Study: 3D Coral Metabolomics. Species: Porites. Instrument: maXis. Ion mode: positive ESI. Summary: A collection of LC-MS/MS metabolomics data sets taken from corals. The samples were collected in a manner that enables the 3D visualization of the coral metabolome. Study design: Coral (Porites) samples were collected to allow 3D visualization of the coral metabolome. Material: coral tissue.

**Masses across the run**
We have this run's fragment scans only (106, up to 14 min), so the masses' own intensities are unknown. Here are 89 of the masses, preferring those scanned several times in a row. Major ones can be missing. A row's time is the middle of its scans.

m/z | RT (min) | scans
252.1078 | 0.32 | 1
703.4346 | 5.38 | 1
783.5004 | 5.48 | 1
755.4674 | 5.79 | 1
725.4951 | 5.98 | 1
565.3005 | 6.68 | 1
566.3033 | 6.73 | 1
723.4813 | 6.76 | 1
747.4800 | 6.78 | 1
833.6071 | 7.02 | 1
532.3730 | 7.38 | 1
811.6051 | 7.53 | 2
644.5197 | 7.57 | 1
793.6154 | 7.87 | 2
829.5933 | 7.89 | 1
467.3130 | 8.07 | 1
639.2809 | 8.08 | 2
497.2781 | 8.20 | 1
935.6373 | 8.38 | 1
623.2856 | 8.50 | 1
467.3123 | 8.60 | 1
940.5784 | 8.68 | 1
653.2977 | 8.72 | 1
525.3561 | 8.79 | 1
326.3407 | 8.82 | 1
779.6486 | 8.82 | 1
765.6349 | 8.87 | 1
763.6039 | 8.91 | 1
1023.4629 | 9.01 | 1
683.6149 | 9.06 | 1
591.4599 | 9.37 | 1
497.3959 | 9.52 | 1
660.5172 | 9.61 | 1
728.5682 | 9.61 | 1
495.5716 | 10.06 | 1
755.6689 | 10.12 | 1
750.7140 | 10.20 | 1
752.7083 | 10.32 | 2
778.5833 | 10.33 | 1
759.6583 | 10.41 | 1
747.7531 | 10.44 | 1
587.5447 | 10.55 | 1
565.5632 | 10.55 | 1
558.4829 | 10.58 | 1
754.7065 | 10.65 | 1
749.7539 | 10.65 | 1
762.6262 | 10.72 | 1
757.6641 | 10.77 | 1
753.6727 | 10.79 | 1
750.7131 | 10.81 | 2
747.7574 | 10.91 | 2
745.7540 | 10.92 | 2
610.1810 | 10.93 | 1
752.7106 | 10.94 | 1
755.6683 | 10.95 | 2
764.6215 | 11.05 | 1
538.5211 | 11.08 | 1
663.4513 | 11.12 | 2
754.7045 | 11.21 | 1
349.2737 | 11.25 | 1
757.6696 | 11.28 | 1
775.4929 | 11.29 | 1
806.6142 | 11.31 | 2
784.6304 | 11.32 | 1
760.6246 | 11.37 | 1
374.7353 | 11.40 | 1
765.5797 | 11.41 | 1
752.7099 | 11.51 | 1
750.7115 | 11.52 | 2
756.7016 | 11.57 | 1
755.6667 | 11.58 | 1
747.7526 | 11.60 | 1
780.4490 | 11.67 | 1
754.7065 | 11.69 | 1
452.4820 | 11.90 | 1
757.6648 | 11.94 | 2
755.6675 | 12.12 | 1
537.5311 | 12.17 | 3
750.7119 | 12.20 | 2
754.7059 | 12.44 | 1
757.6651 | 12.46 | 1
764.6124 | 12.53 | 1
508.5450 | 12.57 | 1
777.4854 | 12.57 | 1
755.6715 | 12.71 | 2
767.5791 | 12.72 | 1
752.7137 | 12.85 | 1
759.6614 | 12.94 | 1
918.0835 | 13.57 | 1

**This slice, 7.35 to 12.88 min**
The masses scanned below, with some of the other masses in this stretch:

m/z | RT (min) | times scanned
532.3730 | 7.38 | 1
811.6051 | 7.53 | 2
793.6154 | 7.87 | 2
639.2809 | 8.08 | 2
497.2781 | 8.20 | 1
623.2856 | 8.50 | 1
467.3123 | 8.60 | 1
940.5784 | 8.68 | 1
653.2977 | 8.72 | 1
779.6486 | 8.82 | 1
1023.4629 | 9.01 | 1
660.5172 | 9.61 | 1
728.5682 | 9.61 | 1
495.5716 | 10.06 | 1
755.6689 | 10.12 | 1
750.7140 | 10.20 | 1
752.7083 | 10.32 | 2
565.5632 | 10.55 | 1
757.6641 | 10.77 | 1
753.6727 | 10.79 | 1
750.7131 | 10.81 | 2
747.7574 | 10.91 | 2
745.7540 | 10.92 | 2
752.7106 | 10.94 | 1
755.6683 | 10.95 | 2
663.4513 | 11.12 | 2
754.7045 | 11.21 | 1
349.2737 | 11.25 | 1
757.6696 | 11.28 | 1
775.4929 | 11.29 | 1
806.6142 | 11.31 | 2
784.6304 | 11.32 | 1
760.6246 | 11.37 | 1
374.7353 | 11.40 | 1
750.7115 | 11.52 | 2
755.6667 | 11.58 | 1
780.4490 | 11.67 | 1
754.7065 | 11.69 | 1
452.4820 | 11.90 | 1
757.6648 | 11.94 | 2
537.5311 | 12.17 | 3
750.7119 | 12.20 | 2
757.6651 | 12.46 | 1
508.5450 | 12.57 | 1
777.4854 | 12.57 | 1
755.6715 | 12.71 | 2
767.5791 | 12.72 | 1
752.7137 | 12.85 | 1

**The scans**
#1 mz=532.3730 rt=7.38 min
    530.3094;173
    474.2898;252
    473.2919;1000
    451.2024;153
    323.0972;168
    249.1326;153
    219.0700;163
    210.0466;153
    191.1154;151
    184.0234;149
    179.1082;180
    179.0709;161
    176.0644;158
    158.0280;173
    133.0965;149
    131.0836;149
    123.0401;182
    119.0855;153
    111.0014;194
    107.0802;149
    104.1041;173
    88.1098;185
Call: Best ion formula, uncertain: C26H56NNaO6P+.

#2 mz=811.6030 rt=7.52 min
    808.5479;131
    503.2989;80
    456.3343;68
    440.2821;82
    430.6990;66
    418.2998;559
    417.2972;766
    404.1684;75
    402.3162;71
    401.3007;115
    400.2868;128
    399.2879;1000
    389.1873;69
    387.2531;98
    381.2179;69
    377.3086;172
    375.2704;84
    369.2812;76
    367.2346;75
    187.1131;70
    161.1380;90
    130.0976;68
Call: Ion formula C48H84NaO8+; adduct and structure open. This scan alone may not settle the call. Confidence 0.96.
Annotated peaks: m/z 187.1131 C13H15O+; m/z 367.2346 C17H35O8+; m/z 369.2812 C25H37O2+; m/z 375.2704 C27H35O+; m/z 401.3007 C24H42NaO3+

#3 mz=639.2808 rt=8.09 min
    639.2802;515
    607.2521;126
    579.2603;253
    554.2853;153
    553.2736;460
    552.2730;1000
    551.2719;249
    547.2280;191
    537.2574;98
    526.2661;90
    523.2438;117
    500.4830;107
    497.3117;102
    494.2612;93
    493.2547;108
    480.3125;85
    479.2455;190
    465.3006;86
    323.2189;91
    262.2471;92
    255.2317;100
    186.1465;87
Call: Best ion formula, uncertain: C36H39N4O7+. This scan alone may not settle the call. Confidence 0.73.
Annotated peaks: m/z 526.2661 C32H36N3O4+; m/z 579.2603 C34H35N4O5+ loss of C2H4O2; m/z 607.2521 C35H35N4O6+ loss of CH4O; m/z 639.2802 C36H39N4O7+ precursor

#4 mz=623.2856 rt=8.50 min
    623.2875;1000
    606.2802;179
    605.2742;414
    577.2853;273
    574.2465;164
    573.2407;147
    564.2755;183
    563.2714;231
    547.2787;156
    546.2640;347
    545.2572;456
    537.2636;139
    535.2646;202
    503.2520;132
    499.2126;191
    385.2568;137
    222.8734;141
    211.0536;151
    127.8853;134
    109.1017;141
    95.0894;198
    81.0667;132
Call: Best ion formula, uncertain: C36H39N4O6+.

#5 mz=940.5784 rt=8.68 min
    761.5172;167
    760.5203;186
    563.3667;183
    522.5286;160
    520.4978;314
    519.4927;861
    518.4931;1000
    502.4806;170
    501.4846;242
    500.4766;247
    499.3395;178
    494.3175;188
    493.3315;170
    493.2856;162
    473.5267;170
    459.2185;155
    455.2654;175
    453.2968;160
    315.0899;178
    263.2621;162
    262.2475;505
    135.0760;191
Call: Best ion formula, uncertain: C53H82NO13+. Confidence 0.58.
Annotated peaks: m/z 453.2968 C29H41O4+; m/z 455.2654 C24H39O8+; m/z 459.2185 C29H31O5+; m/z 493.2856 C38H37+; m/z 493.3315 C32H45O4+; m/z 501.4846 C31H65O4+; m/z 502.4806 C30H64NO4+; m/z 518.4931 C34H64NO2+; m/z 519.4927 C38H63+; m/z 522.5286 C34H68NO2+

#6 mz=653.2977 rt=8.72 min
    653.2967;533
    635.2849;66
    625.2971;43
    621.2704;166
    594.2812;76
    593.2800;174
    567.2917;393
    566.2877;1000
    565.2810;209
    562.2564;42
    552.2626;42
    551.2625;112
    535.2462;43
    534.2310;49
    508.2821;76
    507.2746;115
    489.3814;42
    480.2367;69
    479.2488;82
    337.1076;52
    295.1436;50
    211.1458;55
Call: Ion C37H41N4O7+, likely [M+H]+ of C37H40N4O7; structure open.

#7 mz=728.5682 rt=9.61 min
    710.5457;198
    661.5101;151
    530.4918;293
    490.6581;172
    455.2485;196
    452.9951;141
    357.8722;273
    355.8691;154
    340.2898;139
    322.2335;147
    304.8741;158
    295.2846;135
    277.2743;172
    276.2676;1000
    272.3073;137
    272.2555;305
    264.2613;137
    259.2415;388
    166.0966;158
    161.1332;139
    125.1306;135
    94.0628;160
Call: Best ion formula, uncertain: C41H78NO9+. Much of the strong signal is not assigned to this ion.

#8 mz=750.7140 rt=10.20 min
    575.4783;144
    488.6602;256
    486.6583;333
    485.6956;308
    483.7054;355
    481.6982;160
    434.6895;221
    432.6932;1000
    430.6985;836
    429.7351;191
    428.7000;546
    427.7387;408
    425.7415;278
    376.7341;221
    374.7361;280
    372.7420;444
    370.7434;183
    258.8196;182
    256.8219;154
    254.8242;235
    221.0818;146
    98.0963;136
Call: Fragments with one fitting formula: 98.0963 C6H12N+.

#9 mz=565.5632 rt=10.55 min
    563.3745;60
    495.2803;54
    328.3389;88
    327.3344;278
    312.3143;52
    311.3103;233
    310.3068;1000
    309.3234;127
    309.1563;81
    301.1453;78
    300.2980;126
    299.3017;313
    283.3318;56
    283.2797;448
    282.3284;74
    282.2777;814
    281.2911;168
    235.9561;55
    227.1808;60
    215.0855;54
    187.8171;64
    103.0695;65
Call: Best ion formula, uncertain: C36H73N2O2+. Much of the strong signal is not assigned to this ion.

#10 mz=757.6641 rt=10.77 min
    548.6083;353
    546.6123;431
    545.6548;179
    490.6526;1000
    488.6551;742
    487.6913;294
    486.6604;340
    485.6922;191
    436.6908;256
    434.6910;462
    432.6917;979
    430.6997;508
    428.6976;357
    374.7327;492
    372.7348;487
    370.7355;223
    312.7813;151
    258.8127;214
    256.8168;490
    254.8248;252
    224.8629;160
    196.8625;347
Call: Best ion formula, uncertain: C47H90NaO5+. Another ion of the same compound would help confirm this. Much of the strong signal is not assigned to this ion.

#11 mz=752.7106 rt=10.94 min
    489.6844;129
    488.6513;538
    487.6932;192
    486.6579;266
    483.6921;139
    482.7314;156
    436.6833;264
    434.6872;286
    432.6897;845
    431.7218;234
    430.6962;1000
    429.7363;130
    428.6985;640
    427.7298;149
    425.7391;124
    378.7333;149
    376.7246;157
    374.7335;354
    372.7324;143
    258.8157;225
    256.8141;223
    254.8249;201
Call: Best ion formula, uncertain: C47H94NO5+. This scan alone may not settle the call. Much of the strong signal is not assigned to this ion.

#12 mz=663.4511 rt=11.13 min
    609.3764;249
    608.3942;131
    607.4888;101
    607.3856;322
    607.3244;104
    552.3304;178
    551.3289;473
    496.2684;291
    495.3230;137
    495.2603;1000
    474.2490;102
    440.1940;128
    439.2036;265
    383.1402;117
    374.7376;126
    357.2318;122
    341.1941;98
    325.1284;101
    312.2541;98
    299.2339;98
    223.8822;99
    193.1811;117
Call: Ion C42H64O4P+, likely [M+H]+ of C42H63O4P; structure open. Much of the strong signal is not assigned to this ion.

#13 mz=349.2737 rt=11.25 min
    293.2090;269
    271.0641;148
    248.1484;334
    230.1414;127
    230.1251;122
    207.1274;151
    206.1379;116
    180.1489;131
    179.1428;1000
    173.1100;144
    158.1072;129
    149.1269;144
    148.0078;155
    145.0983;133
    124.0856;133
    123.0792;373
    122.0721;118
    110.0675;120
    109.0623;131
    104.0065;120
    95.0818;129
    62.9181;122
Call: Best ion formula, uncertain: C22H37O3+. Much of the strong signal is not assigned to this ion.

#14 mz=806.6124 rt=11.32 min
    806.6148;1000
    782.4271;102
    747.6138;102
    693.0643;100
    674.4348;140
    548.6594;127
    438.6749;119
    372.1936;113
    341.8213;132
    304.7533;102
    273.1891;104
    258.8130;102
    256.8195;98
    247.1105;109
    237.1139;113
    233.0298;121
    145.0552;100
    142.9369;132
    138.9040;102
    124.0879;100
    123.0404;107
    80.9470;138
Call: Best ion formula, uncertain: C45H85NNaO9+. Another ion of the same compound would help confirm this.

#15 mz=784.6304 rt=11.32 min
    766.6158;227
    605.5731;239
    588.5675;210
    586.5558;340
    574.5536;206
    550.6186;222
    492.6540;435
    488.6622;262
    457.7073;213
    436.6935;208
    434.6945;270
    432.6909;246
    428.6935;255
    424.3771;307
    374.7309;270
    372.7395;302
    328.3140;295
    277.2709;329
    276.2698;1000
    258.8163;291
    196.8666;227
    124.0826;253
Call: Best ion formula, uncertain: C45H86NO9+. Much of the strong signal is not assigned to this ion.

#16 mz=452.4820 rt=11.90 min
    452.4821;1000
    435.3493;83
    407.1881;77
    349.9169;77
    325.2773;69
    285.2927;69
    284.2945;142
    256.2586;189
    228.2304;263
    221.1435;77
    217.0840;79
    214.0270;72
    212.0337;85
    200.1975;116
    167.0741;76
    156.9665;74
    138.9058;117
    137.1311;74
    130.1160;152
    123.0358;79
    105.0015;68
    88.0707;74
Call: Best ion formula, uncertain: C30H62NO+.

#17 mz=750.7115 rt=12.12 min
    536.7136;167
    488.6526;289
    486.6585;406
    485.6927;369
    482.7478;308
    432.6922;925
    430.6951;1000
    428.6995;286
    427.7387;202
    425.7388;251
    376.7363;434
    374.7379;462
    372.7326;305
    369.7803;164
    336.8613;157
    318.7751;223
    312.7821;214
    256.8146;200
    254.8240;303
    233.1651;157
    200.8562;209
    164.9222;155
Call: Best ion formula, uncertain: C51H92NO2+. Much of the strong signal is not assigned to this ion.

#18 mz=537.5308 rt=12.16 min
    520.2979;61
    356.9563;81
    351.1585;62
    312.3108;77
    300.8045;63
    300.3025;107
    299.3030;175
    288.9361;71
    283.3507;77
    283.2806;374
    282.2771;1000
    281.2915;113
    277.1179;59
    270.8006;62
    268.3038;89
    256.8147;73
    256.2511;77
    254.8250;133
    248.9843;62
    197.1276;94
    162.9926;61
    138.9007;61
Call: Best ion formula, uncertain: C34H69N2O2+. This scan alone may not settle the call. Confidence 0.79.
Annotated peaks: m/z 282.2771 C18H36NO+
Possible structures for C34H68N2O2 [M+H]+ (probability): N-[2-(hexadecanoylamino)ethyl]hexadecanamide, CCCCCCCCCCCCCCCC(=O)NCCNC(=O)CCCCCCCCCCCCCCC (0.15); not listed (0.85)

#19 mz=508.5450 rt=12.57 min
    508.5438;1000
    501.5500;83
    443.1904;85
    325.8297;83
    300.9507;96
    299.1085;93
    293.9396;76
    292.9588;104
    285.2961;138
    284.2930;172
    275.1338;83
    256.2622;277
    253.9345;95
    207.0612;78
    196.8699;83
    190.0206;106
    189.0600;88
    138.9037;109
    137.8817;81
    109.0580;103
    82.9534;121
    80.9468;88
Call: Best ion formula, uncertain: C34H70NO+.

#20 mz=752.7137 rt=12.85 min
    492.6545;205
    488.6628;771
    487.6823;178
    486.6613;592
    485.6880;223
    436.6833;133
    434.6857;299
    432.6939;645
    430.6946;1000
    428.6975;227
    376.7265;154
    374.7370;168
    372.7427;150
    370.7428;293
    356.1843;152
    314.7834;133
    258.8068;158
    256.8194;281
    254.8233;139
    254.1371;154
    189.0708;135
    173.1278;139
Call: Best ion formula, uncertain: C47H94NO5+. Much of the strong signal is not assigned to this ion.

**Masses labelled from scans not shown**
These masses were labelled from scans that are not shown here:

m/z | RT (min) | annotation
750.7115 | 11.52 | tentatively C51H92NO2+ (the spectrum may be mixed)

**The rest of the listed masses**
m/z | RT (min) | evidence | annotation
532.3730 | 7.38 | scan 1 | tentatively C26H56NNaO6P+
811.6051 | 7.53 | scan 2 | probably C48H84NaO8+
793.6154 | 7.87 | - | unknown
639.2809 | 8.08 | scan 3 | tentatively C36H39N4O7+
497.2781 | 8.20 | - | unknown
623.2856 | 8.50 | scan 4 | tentatively C36H39N4O6+
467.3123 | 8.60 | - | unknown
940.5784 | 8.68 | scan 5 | tentatively C53H82NO13+
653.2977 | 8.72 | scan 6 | probably C37H40N4O7 [M+H]+
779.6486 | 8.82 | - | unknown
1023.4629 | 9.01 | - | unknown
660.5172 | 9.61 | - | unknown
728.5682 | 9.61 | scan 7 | tentatively C41H78NO9+ (the spectrum may be mixed)
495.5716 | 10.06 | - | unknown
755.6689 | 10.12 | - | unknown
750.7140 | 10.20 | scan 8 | unknown
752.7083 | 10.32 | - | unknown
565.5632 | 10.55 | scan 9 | tentatively C36H73N2O2+ (the spectrum may be mixed)
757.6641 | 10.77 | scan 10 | tentatively C47H90NaO5+ (the spectrum may be mixed)
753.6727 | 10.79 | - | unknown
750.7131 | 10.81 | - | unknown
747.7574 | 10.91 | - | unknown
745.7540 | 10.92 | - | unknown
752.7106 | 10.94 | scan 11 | tentatively C47H94NO5+ (the spectrum may be mixed)
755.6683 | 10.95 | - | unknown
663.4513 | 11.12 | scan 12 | probably C42H63O4P [M+H]+ (the spectrum may be mixed)
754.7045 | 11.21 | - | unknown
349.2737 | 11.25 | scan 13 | tentatively C22H37O3+ (the spectrum may be mixed)
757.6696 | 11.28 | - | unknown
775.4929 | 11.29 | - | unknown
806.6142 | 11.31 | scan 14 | tentatively C45H85NNaO9+
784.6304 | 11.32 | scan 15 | tentatively C45H86NO9+ (the spectrum may be mixed)
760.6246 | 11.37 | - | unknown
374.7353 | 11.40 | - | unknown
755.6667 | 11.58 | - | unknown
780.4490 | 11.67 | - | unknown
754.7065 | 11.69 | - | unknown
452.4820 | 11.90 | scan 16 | tentatively C30H62NO+
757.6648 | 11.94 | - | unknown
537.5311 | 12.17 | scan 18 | tentatively C34H69N2O2+
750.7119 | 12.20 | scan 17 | tentatively C51H92NO2+ (the spectrum may be mixed)
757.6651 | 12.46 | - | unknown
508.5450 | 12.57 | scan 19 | tentatively C34H70NO+
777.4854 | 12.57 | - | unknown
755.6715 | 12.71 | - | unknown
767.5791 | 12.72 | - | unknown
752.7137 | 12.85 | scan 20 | tentatively C47H94NO5+ (the spectrum may be mixed)